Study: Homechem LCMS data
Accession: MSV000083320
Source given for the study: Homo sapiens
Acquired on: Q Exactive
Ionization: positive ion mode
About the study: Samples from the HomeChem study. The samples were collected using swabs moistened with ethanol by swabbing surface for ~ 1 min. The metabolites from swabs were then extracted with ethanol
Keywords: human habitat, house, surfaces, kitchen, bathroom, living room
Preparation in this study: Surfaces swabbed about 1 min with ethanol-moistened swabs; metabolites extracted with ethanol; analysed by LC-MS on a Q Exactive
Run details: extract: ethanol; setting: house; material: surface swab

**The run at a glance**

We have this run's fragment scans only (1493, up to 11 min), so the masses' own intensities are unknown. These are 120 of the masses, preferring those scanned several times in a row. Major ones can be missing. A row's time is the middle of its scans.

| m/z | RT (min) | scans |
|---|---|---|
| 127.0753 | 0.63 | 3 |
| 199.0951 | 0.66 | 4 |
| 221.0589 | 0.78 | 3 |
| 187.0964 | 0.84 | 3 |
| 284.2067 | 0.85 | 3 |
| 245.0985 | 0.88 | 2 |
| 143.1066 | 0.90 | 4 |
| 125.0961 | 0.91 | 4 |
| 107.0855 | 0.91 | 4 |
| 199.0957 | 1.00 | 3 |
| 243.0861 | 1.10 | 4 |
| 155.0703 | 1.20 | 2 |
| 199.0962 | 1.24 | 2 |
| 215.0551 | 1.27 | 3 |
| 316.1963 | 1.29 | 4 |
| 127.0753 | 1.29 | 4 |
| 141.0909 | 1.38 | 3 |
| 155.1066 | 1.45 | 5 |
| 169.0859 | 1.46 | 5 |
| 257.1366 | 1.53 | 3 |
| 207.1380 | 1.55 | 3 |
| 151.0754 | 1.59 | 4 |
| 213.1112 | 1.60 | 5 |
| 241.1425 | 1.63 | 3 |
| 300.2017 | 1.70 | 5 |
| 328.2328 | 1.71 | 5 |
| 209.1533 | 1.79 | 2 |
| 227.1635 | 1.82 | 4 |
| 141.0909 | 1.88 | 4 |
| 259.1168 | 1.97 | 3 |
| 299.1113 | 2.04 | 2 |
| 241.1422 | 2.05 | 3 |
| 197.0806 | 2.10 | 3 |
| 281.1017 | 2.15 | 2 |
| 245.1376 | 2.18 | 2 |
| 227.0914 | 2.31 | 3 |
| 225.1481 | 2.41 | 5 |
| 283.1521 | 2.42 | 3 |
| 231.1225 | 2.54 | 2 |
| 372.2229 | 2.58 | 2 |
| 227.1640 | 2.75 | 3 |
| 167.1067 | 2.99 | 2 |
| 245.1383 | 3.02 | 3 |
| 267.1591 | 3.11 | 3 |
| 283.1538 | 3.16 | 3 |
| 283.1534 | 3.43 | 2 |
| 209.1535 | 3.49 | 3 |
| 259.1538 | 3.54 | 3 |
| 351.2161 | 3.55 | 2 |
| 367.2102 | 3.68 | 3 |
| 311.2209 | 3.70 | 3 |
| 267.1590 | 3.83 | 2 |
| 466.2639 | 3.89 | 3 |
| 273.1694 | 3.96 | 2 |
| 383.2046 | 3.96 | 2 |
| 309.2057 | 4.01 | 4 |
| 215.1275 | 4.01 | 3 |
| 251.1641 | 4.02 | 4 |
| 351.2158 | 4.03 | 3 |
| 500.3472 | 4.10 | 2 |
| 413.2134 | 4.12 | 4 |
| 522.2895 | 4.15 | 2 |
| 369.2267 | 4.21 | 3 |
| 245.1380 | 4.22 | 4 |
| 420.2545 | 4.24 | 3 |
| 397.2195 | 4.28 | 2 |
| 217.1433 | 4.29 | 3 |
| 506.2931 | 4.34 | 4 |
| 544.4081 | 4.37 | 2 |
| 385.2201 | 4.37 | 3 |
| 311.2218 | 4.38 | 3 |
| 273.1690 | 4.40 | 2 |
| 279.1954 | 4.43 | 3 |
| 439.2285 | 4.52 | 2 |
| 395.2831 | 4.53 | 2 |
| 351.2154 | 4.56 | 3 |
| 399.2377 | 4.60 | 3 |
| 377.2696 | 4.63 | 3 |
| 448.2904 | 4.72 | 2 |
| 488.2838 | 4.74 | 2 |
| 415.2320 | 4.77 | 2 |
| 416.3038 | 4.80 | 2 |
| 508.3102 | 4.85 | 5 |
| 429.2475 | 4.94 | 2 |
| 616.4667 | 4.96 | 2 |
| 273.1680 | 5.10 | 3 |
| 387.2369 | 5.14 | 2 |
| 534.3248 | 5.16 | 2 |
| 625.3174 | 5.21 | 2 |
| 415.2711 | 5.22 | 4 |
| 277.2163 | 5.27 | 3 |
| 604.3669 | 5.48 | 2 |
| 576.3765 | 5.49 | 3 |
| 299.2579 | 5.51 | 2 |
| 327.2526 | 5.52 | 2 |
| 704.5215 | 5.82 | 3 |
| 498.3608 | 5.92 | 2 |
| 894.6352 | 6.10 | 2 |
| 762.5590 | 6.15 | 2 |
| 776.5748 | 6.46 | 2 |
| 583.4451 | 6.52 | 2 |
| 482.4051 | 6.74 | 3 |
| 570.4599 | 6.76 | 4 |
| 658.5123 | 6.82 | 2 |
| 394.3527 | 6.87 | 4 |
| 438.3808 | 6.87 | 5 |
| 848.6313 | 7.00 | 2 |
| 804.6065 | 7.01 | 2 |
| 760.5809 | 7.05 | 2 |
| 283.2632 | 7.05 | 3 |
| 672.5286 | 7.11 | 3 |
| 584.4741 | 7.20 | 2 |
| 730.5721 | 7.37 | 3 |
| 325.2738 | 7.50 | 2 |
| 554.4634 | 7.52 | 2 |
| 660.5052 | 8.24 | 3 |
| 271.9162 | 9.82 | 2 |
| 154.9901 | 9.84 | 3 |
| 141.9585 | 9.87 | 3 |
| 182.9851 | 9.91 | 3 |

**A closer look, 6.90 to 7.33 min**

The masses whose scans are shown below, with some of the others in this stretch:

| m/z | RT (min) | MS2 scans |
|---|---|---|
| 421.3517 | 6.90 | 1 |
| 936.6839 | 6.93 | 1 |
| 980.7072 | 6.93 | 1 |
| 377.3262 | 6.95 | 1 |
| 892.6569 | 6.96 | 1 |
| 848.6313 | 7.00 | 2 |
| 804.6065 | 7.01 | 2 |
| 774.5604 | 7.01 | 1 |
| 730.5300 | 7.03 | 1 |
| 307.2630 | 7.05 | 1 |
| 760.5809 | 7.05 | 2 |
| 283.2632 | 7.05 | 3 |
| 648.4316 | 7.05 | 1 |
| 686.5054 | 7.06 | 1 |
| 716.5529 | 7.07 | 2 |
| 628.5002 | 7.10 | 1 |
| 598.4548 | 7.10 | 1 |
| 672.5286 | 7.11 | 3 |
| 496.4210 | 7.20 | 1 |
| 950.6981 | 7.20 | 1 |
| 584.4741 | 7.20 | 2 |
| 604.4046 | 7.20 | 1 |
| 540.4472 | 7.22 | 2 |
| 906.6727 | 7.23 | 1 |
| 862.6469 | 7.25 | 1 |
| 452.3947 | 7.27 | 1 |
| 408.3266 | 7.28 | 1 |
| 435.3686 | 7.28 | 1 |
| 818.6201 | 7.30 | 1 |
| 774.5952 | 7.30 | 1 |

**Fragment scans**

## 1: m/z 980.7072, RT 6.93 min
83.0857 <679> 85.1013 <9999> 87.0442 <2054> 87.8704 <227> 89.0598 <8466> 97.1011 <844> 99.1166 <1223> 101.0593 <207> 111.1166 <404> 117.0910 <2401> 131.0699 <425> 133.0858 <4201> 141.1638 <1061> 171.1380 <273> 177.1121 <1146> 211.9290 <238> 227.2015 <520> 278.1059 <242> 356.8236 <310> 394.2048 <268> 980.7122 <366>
C48H102NO18+; most likely C48H98O18 as [M+NH4]+. No structure assigned. Likely class: Organooxygen compounds.
Candidates for C48H98O18 [M+NH4]+, with the chance of each: CCCCCCCCCCOCC(C)OCC(C)OCC(C)OCC(C)OCCOCCOCCOCCOCCOCCOCCOCCOCCOCCOCCOCCOCCO (in silico) 12%; something else 88%
Assigned peaks: 980.7122 precursor; 177.1121 C8H17O4+; 141.1638 C10H21+; 133.0858 C6H13O3+; 131.0699 C6H11O3+; 117.0910 C6H13O2+; 111.1166 C8H15+; 99.1166 C7H15+; 97.1011 C7H13+; 89.0598 C4H9O2+; 87.0442 C4H7O2+; 85.1013 C6H13+; 83.0857 C6H11+

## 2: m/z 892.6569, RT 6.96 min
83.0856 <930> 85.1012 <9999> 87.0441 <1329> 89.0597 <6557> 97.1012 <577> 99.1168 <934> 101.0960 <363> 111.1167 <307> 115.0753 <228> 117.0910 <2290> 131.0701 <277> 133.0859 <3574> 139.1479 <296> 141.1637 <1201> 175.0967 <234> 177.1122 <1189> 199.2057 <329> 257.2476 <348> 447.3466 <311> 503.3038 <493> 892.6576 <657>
[M+NH4]+ of C44H90O16; a weak lead is CCCCCCCCCCCCCCOCCOCCOCCOCCOCCOCCOCCOCCOCCOCCOCCOCCOCCOCCOCCO or something close to it.
Candidates for C44H90O16 [M+NH4]+, with the chance of each: CCCCCCCCCCCCCCOCCOCCOCCOCCOCCOCCOCCOCCOCCOCCOCCOCCOCCOCCOCCO 33%; something else 67%
Assigned peaks: 892.6576 precursor; 177.1122 C8H17O4+; 141.1637 C10H21+; 133.0859 C6H13O3+; 117.0910 C6H13O2+; 99.1168 C7H15+; 97.1012 C7H13+; 89.0597 C4H9O2+; 87.0441 C4H7O2+; 85.1012 C6H13+; 83.0856 C6H11+

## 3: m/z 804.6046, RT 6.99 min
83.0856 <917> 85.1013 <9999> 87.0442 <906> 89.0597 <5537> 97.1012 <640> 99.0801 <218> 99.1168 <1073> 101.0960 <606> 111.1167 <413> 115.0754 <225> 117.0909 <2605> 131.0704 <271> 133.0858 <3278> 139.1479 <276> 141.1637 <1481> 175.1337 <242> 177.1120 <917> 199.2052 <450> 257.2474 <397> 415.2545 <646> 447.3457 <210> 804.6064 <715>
C40H86NO14+; most likely C40H82O14 as [M+NH4]+. No structure assigned.
Candidates for C40H82O14 [M+NH4]+, with the chance of each: CCCCCCCCCCOCC(C)OCC(C)OCC(C)OCC(C)OCCOCCOCCOCCOCCOCCOCCOCCOCCO (in silico) 22%; something else 78%
Assigned peaks: 804.6064 precursor; 415.2545 C18H39O10+; 199.2052 C13H27O+; 177.1120 C8H17O4+; 141.1637 C10H21+; 133.0858 C6H13O3+; 117.0909 C6H13O2+; 111.1167 C8H15+; 101.0960 C6H13O+; 99.1168 C7H15+; 97.1012 C7H13+; 89.0597 C4H9O2+; 87.0442 C4H7O2+; 85.1013 C6H13+; 83.0856 C6H11+

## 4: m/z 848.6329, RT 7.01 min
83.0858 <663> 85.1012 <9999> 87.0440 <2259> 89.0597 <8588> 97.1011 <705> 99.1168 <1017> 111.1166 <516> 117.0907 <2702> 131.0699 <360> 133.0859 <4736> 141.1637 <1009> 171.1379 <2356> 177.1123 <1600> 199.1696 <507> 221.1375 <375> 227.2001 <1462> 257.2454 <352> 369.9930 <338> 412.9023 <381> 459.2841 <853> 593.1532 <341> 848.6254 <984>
C42H90NO15+; most likely C42H86O15 as [M+NH4]+. No structure assigned. Likely class: Organooxygen compounds. A better scan would help confirm this.
Candidates for C42H86O15 [M+NH4]+, with the chance of each: CCCCCCCCCCOCC(C)OCC(C)OCC(C)OCC(C)OCCOCCOCCOCCOCCOCCOCCOCCOCCOCCO (in silico) 17%; something else 83%
Assigned peaks: 848.6254 precursor; 227.2001 C14H27O2+; 199.1696 C12H23O2+; 177.1123 C8H17O4+; 171.1379 C10H19O2+; 141.1637 C10H21+; 133.0859 C6H13O3+; 117.0907 C6H13O2+; 111.1166 C8H15+; 99.1168 C7H15+; 97.1011 C7H13+; 89.0597 C4H9O2+; 87.0440 C4H7O2+; 85.1012 C6H13+; 83.0858 C6H11+

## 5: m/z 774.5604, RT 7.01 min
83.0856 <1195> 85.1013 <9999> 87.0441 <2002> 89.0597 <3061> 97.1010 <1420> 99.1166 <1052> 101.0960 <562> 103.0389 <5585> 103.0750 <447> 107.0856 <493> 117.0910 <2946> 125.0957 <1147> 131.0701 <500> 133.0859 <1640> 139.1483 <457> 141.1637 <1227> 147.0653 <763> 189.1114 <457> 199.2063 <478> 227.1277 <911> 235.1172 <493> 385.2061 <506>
C38H80NO14+; most likely C38H76O14 as [M+NH4]+. No structure assigned.
Candidates for C38H76O14 [M+NH4]+, with the chance of each: CCCCCCCCCCCCCCOCCOCCOCCOCCOCCOCCOCCOCCOCCOCCOCCOCC(=O)O 16%; CCCCCCCCCCCCOCCOCCOCCOCCOCCOCCOCCOCCOCCOCCOCCOCCC(=O)OC 5%; CCCCCCCCCCCCCCOC(=O)COCCOCCOCCOCCOCCOCCOCCOCCOCCOCCOCCO (in silico) 3%; something else 76%
Assigned peaks: 385.2061 C16H33O10+; 235.1172 C10H19O6+; 227.1277 C12H19O4+; 199.2063 C13H27O+; 189.1114 C9H17O4+; 147.0653 C6H11O4+; 141.1637 C10H21+; 139.1483 C10H19+; 133.0859 C6H13O3+; 131.0701 C6H11O3+; 125.0957 C8H13O+; 117.0910 C6H13O2+; 107.0856 C8H11+; 103.0750 C5H11O2+; 103.0389 C4H7O3+; 101.0960 C6H13O+; 99.1166 C7H15+; 97.1010 C7H13+; 89.0597 C4H9O2+; 87.0441 C4H7O2+; 85.1013 C6H13+; 83.0856 C6H11+

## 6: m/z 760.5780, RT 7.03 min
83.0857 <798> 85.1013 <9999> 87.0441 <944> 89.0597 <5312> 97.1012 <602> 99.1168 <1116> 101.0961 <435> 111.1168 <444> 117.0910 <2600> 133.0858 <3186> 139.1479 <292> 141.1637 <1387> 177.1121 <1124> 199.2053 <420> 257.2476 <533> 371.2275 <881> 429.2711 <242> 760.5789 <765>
C38H82NO13+; most likely C38H78O13 as [M+NH4]+. No structure assigned.
Candidates for C38H78O13 [M+NH4]+, with the chance of each: CCCCCCCCCCOCC(C)OCC(C)OCC(C)OCC(C)OCCOCCOCCOCCOCCOCCOCCOCCO (in silico) 19%; something else 81%
Assigned peaks: 760.5789 precursor; 371.2275 C16H35O9+; 257.2476 C16H33O2+; 199.2053 C13H27O+; 177.1121 C8H17O4+; 141.1637 C10H21+; 133.0858 C6H13O3+; 117.0910 C6H13O2+; 111.1168 C8H15+; 101.0961 C6H13O+; 99.1168 C7H15+; 97.1012 C7H13+; 89.0597 C4H9O2+; 87.0441 C4H7O2+; 85.1013 C6H13+; 83.0857 C6H11+

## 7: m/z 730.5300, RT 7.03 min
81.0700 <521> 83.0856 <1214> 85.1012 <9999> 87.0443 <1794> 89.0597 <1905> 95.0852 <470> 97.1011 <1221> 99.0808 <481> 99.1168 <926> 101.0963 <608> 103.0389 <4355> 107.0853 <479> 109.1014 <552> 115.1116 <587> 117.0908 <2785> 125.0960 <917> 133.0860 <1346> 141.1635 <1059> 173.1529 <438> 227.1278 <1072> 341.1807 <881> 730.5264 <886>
[M+NH4]+ of C36H72O13; a weak lead is CCCCCCCCCCCCCC(=O)OCCOCCOCCOCCOCCOCCOCCOCCOCCOCCOCCO or something close to it. Likely class: Fatty Acyls. A better scan would help confirm this.
Assigned peaks: 730.5264 precursor; 341.1807 C14H29O9+; 227.1278 C12H19O4+; 173.1529 C10H21O2+; 141.1635 C10H21+; 133.0860 C6H13O3+; 125.0960 C8H13O+; 117.0908 C6H13O2+; 115.1116 C7H15O+; 109.1014 C8H13+; 107.0853 C8H11+; 103.0389 C4H7O3+; 101.0963 C6H13O+; 99.1168 C7H15+; 99.0808 C6H11O+; 97.1011 C7H13+; 95.0852 C7H11+; 89.0597 C4H9O2+; 87.0443 C4H7O2+; 85.1012 C6H13+; 83.0856 C6H11+; 81.0700 C6H9+

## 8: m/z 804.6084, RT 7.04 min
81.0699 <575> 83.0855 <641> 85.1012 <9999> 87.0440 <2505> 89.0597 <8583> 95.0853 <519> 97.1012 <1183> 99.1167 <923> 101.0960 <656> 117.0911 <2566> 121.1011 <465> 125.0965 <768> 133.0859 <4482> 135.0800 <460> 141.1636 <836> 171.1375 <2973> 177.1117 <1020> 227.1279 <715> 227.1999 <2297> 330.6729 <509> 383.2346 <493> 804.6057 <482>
Fragments with one fitting formula: 141.1636 C10H21+, 133.0859 C6H13O3+, 125.0965 C8H13O+, 117.0911 C6H13O2+, 101.0960 C6H13O+, 99.1167 C7H15+, 97.1012 C7H13+, 95.0853 C7H11+, 89.0597 C4H9O2+, 87.0440 C4H7O2+, 85.1012 C6H13+, 83.0855 C6H11+, 81.0699 C6H9+. Often a marker: 133.0859 (polyethylene glycol unit), 89.0597 (polyethylene glycol unit); isomers are possible.

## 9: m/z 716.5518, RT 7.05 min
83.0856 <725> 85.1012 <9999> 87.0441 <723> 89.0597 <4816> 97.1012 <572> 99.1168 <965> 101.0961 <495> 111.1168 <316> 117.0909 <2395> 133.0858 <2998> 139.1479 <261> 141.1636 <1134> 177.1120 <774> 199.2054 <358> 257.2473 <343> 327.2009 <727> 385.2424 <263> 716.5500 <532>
C36H78NO12+; most likely C36H74O12 as [M+NH4]+. No structure assigned. Likely class: Organooxygen compounds.
Candidates for C36H74O12 [M+NH4]+, with the chance of each: CCCCCCCCCCOCC(C)OCC(C)OCC(C)OCC(C)OCCOCCOCCOCCOCCOCCOCCO (in silico) 18%; something else 82%
Assigned peaks: 716.5500 precursor; 327.2009 C14H31O8+; 177.1120 C8H17O4+; 141.1636 C10H21+; 133.0858 C6H13O3+; 117.0909 C6H13O2+; 101.0961 C6H13O+; 99.1168 C7H15+; 97.1012 C7H13+; 89.0597 C4H9O2+; 87.0441 C4H7O2+; 85.1012 C6H13+; 83.0856 C6H11+

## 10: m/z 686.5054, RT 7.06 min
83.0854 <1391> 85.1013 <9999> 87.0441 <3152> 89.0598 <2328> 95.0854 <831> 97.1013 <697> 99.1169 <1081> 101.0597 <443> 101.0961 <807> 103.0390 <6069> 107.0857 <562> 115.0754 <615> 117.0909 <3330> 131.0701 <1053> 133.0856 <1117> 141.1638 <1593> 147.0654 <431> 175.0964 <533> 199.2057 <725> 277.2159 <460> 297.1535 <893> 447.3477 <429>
[M+NH4]+ of C34H68O12; a weak lead is CCCCCCCCCCCCCCOCCOCCOCCOCCOCCOCCOCCOCCOCCOCC(=O)O or something close to it. Likely class: Carboxylic acids and derivatives.
Candidates for C34H68O12 [M+NH4]+, with the chance of each: CCCCCCCCCCCCCCOCCOCCOCCOCCOCCOCCOCCOCCOCCOCC(=O)O 43%; something else 57%
Assigned peaks: 297.1535 C12H25O8+; 277.2159 C18H29O2+; 199.2057 C13H27O+; 175.0964 C8H15O4+; 147.0654 C6H11O4+; 141.1638 C10H21+; 133.0856 C6H13O3+; 131.0701 C6H11O3+; 117.0909 C6H13O2+; 115.0754 C6H11O2+; 107.0857 C8H11+; 103.0390 C4H7O3+; 101.0961 C6H13O+; 101.0597 C5H9O2+; 99.1169 C7H15+; 97.1013 C7H13+; 95.0854 C7H11+; 89.0598 C4H9O2+; 87.0441 C4H7O2+; 85.1013 C6H13+; 83.0854 C6H11+

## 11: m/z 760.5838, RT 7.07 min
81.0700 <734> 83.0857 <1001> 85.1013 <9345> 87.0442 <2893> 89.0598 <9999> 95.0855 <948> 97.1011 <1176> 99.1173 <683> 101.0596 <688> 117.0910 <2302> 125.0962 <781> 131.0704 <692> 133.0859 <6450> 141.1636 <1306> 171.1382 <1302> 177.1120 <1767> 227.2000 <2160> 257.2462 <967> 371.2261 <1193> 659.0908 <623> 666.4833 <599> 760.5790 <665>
C42H83NO8P+; most likely C42H79O8P as [M+NH4]+. No structure assigned. A better scan would help confirm this.
Candidates for C42H79O8P [M+NH4]+, with the chance of each: CCCCCCCCC=CCCCCCCCC(=O)OCC(COP(=O)(O)OCCC)OC(=O)CCCCCCCC=CCCCCCCCC 9%; CCCCCCCCCC=CCCCCCCCC(=O)OCC(COP(=O)(O)OC)OC(=O)CCCCCCCC=CCCCCCCCCC 6%; something else 85%
Assigned peaks: 760.5790 precursor; 227.2000 C14H27O2+; 171.1382 C10H19O2+; 141.1636 C10H21+; 131.0704 C6H11O3+; 125.0962 C8H13O+; 117.0910 C6H13O2+; 101.0596 C5H9O2+; 99.1173 C7H15+; 97.1011 C7H13+; 95.0855 C7H11+; 87.0442 C4H7O2+; 85.1013 C6H13+; 83.0857 C6H11+; 81.0700 C6H9+

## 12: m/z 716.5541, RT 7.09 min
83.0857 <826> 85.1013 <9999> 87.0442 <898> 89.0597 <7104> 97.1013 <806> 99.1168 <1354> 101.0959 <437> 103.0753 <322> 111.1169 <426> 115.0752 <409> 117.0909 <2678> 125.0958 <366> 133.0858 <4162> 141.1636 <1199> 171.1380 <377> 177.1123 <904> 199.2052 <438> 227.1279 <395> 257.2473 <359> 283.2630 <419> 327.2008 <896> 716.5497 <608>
C36H78NO12+; most likely C36H74O12 as [M+NH4]+. No structure assigned. Likely class: Organooxygen compounds.
Candidates for C36H74O12 [M+NH4]+, with the chance of each: CCCCCCCCCCOCC(C)OCC(C)OCC(C)OCC(C)OCCOCCOCCOCCOCCOCCOCCO (in silico) 18%; something else 82%
Assigned peaks: 716.5497 precursor; 327.2008 C14H31O8+; 283.2630 C18H35O2+; 199.2052 C13H27O+; 177.1123 C8H17O4+; 141.1636 C10H21+; 133.0858 C6H13O3+; 117.0909 C6H13O2+; 115.0752 C6H11O2+; 111.1169 C8H15+; 101.0959 C6H13O+; 99.1168 C7H15+; 97.1013 C7H13+; 89.0597 C4H9O2+; 87.0442 C4H7O2+; 85.1013 C6H13+; 83.0857 C6H11+

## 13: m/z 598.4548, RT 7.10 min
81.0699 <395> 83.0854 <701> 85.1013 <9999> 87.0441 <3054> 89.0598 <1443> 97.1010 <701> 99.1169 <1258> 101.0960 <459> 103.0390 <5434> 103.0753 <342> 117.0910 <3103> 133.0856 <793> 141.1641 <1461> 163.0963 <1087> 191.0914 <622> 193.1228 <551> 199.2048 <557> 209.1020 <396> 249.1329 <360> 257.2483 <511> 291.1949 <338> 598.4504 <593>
Ion formula probably C30H64NO10+. A better scan would help confirm this.
Candidates for C30H60O10 [M+NH4]+, with the chance of each: CCCCCCCCCCCCCC(=O)OCCOCCOCCOCCOCCOCCOCCOCCO 33%; something else 67%
Assigned peaks: 598.4504 precursor; 257.2483 C16H33O2+; 199.2048 C13H27O+; 193.1228 C12H17O2+; 191.0914 C8H15O5+; 163.0963 C7H15O4+; 141.1641 C10H21+; 133.0856 C6H13O3+; 117.0910 C6H13O2+; 103.0390 C4H7O3+; 101.0960 C6H13O+; 99.1169 C7H15+; 97.1010 C7H13+; 89.0598 C4H9O2+; 87.0441 C4H7O2+; 85.1013 C6H13+; 83.0854 C6H11+

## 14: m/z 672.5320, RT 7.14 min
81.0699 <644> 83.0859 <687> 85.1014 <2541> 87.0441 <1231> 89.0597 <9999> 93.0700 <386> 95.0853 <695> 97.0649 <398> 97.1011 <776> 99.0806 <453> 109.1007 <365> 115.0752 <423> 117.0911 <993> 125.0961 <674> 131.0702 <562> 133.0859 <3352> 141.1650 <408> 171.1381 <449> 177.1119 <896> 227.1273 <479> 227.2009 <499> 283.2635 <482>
Fragments with one fitting formula: 133.0859 C6H13O3+, 131.0702 C6H11O3+, 125.0961 C8H13O+, 117.0911 C6H13O2+, 97.1011 C7H13+, 95.0853 C7H11+, 89.0597 C4H9O2+, 87.0441 C4H7O2+, 85.1014 C6H13+, 83.0859 C6H11+, 81.0699 C6H9+. Often a marker: 133.0859 (polyethylene glycol unit), 89.0597 (polyethylene glycol unit); isomers are possible.

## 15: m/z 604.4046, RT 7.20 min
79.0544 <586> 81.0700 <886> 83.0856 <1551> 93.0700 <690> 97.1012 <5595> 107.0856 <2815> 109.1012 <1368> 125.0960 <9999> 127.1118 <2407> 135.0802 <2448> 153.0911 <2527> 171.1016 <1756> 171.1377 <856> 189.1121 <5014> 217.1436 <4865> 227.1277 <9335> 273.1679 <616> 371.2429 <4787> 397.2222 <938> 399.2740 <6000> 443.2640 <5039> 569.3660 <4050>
C31H58NO10+; most likely C31H54O10 as [M+NH4]+. No structure assigned.
Assigned peaks: 569.3660 C31H53O9+ loss of H2O + NH3; 443.2640 C23H39O8+; 399.2740 C22H39O6+; 371.2429 C20H35O6+; 227.1277 C12H19O4+; 217.1436 C11H21O4+; 189.1121 C9H17O4+; 171.1377 C10H19O2+; 171.1016 C9H15O3+; 153.0911 C9H13O2+; 135.0802 C9H11O+; 127.1118 C8H15O+; 125.0960 C8H13O+; 109.1012 C8H13+; 107.0856 C8H11+; 97.1012 C7H13+; 93.0700 C7H9+; 83.0856 C6H11+; 81.0700 C6H9+; 79.0544 C6H7+

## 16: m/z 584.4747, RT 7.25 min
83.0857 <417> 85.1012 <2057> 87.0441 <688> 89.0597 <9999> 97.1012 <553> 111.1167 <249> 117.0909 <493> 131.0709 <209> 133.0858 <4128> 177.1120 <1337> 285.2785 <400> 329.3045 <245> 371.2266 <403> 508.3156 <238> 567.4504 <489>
[M+NH4]+ of C30H62O9; a weak lead is CCCCCCCCCCCCCCOCCOCCOCCOCCOCCOCCOCCOCCO or something close to it. Likely class: Organooxygen compounds.
Assigned peaks: 371.2266 C16H35O9+; 177.1120 C8H17O4+; 133.0858 C6H13O3+; 117.0909 C6H13O2+; 97.1012 C7H13+; 89.0597 C4H9O2+; 87.0441 C4H7O2+; 85.1012 C6H13+; 83.0857 C6H11+

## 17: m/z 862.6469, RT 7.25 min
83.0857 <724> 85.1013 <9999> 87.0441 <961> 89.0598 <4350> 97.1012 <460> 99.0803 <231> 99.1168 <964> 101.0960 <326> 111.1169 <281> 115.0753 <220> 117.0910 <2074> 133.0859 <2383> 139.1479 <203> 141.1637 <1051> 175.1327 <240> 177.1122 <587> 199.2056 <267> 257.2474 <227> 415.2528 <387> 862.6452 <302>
C43H92NO15+; most likely C43H88O15 as [M+NH4]+. No structure assigned.
Candidates for C43H88O15 [M+NH4]+, with the chance of each: CCCCCCCCCCOCC(C)OCC(C)OCC(C)OCC(C)OCC(C)OCCOCCOCCOCCOCCOCCOCCOCCOCCO (in silico) 22%; something else 78%
Assigned peaks: 862.6452 precursor; 177.1122 C8H17O4+; 141.1637 C10H21+; 133.0859 C6H13O3+; 117.0910 C6H13O2+; 99.1168 C7H15+; 97.1012 C7H13+; 89.0598 C4H9O2+; 87.0441 C4H7O2+; 85.1013 C6H13+; 83.0857 C6H11+

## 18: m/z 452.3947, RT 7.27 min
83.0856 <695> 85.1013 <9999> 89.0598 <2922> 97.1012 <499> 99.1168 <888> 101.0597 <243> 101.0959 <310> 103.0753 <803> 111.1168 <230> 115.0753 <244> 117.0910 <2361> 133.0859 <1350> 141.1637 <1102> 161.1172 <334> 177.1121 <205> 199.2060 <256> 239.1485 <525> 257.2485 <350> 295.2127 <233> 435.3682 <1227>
[M+NH4]+ of C24H50O6; a weak lead is CCCCCCCCCCCCCCOCCOCCOCCOCCOCCO or something close to it. Likely class: Organooxygen compounds.
Assigned peaks: 435.3682 C24H51O6+ loss of NH3; 239.1485 C10H23O6+; 141.1637 C10H21+; 117.0910 C6H13O2+; 103.0753 C5H11O2+; 99.1168 C7H15+; 97.1012 C7H13+; 85.1013 C6H13+; 83.0856 C6H11+

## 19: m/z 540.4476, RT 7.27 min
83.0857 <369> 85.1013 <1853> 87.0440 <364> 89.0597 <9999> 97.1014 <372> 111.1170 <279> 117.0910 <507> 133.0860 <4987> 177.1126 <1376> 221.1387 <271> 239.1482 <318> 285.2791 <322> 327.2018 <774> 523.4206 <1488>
[M+NH4]+ of C28H58O8; a weak lead is CCCCCCCCCCCCCCOCCOCCOCCOCCOCCOCCOCCO or something close to it. Likely class: Organooxygen compounds.
Assigned peaks: 523.4206 C28H59O8+ loss of NH3; 327.2018 C14H31O8+; 117.0910 C6H13O2+; 85.1013 C6H13+

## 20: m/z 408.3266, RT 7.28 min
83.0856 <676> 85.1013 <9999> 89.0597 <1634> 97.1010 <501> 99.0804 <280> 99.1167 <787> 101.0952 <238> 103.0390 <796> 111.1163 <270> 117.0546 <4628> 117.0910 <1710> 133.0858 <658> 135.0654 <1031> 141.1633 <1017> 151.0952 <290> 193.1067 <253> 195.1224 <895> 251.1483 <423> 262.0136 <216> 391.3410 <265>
Fragments with one fitting formula: 141.1633 C10H21+, 135.0654 C5H11O4+, 133.0858 C6H13O3+, 117.0910 C6H13O2+, 117.0546 C5H9O3+, 103.0390 C4H7O3+, 99.1167 C7H15+, 97.1010 C7H13+, 89.0597 C4H9O2+, 85.1013 C6H13+, 83.0856 C6H11+. Often a marker: 89.0597 (polyethylene glycol unit); isomers are possible.

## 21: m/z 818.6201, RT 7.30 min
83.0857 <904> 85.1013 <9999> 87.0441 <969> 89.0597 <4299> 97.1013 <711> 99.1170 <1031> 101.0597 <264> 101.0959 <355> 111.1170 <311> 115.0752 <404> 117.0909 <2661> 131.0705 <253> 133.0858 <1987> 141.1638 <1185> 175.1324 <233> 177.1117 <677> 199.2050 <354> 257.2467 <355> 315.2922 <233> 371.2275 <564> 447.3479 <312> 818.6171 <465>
C41H88NO14+; most likely C41H84O14 as [M+NH4]+. No structure assigned. Likely class: Organooxygen compounds.
Candidates for C41H84O14 [M+NH4]+, with the chance of each: CCCCCCCCCCOCC(C)OCC(C)OCC(C)OCC(C)OCC(C)OCCOCCOCCOCCOCCOCCOCCOCCO (in silico) 21%; something else 79%
Assigned peaks: 818.6171 precursor; 371.2275 C16H35O9+; 177.1117 C8H17O4+; 141.1638 C10H21+; 133.0858 C6H13O3+; 117.0909 C6H13O2+; 115.0752 C6H11O2+; 99.1170 C7H15+; 97.1013 C7H13+; 89.0597 C4H9O2+; 87.0441 C4H7O2+; 85.1013 C6H13+; 83.0857 C6H11+

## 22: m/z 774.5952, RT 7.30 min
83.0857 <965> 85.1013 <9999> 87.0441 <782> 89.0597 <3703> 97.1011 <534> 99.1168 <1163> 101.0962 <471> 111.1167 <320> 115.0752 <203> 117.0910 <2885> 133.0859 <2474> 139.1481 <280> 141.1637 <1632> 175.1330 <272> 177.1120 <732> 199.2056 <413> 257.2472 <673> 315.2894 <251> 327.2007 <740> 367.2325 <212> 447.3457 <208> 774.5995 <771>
C39H84NO13+; most likely C39H80O13 as [M+NH4]+. No structure assigned.
Candidates for C39H80O13 [M+NH4]+, with the chance of each: CCCCCCCCCCOCC(C)OCC(C)OCC(C)OCC(C)OCC(C)OCCOCCOCCOCCOCCOCCOCCO (in silico) 22%; something else 78%
Assigned peaks: 774.5995 precursor; 327.2007 C14H31O8+; 257.2472 C16H33O2+; 199.2056 C13H27O+; 177.1120 C8H17O4+; 141.1637 C10H21+; 133.0859 C6H13O3+; 117.0910 C6H13O2+; 101.0962 C6H13O+; 99.1168 C7H15+; 97.1011 C7H13+; 89.0597 C4H9O2+; 87.0441 C4H7O2+; 85.1013 C6H13+; 83.0857 C6H11+

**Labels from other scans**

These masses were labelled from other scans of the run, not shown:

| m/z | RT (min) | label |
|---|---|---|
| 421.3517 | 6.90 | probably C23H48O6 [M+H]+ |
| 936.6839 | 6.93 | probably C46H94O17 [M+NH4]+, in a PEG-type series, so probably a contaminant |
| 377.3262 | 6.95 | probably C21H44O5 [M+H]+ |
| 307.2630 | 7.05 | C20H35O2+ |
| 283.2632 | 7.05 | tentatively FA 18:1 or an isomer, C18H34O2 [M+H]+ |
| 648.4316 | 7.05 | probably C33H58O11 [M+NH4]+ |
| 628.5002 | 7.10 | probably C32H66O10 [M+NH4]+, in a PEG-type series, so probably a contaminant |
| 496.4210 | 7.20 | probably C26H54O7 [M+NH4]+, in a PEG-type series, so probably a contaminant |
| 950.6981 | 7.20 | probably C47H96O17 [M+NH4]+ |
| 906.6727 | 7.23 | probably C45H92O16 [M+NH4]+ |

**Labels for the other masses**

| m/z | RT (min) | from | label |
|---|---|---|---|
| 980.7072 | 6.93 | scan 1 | probably C48H98O18 [M+NH4]+, in a PEG-type series, so probably a contaminant |
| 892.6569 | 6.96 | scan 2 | tentatively CCCCCCCCCCCCCCOCCOCCOCCOCCOCCOCCOCCOCCOCCOCCOCCOCCOCCOCCOCCO or an isomer, C44H90O16 [M+NH4]+, usually a lab contaminant |
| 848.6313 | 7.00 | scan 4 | probably C42H86O15 [M+NH4]+, in a PEG-type series, so probably a contaminant |
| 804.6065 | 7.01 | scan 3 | probably C40H82O14 [M+NH4]+, in a PEG-type series, so probably a contaminant |
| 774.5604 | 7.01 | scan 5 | probably C38H76O14 [M+NH4]+ |
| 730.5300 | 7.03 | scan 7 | tentatively CCCCCCCCCCCCCC(=O)OCCOCCOCCOCCOCCOCCOCCOCCOCCOCCOCCO or an isomer, C36H72O13 [M+NH4]+, usually a lab contaminant |
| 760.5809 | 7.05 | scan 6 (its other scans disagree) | probably C38H78O13 [M+NH4]+, in a PEG-type series, so probably a contaminant |
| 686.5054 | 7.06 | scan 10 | tentatively CCCCCCCCCCCCCCOCCOCCOCCOCCOCCOCCOCCOCCOCCOCC(=O)O or an isomer, C34H68O12 [M+NH4]+, usually a lab contaminant |
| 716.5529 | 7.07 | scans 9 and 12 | probably C36H74O12 [M+NH4]+, in a PEG-type series, so probably a contaminant |
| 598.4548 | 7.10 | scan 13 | tentatively C30H64NO10+ |
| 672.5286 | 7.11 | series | probably an ethoxylated polymer, one of a series 44.026 Da apart in neutral mass |
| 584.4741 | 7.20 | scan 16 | tentatively CCCCCCCCCCCCCCOCCOCCOCCOCCOCCOCCOCCOCCO or an isomer, C30H62O9 [M+NH4]+, usually a lab contaminant |
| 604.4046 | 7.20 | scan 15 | probably C31H54O10 [M+NH4]+ |
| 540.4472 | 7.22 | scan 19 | tentatively CCCCCCCCCCCCCCOCCOCCOCCOCCOCCOCCOCCO or an isomer, C28H58O8 [M+NH4]+, usually a lab contaminant |
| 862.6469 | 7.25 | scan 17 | probably C43H88O15 [M+NH4]+ |
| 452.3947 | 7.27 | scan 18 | tentatively CCCCCCCCCCCCCCOCCOCCOCCOCCOCCO or an isomer, C24H50O6 [M+NH4]+, usually a lab contaminant |
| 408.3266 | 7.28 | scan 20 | unlabelled |
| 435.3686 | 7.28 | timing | probably [M+H]+ of the molecule that gives 452.3947 (tentatively CCCCCCCCCCCCCCOCCOCCOCCOCCOCCO or an isomer), usually a lab contaminant |
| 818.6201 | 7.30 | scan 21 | probably C41H84O14 [M+NH4]+ |
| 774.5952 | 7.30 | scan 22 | probably C39H80O13 [M+NH4]+ |

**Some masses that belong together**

- At 7.27 min, 2 masses probably come from one molecule, tentatively CCCCCCCCCCCCCCOCCOCCOCCOCCOCCO or an isomer (C24H50O6), usually a lab contaminant: 452.3947 [M+NH4]+ and 435.3686 [M+H]+.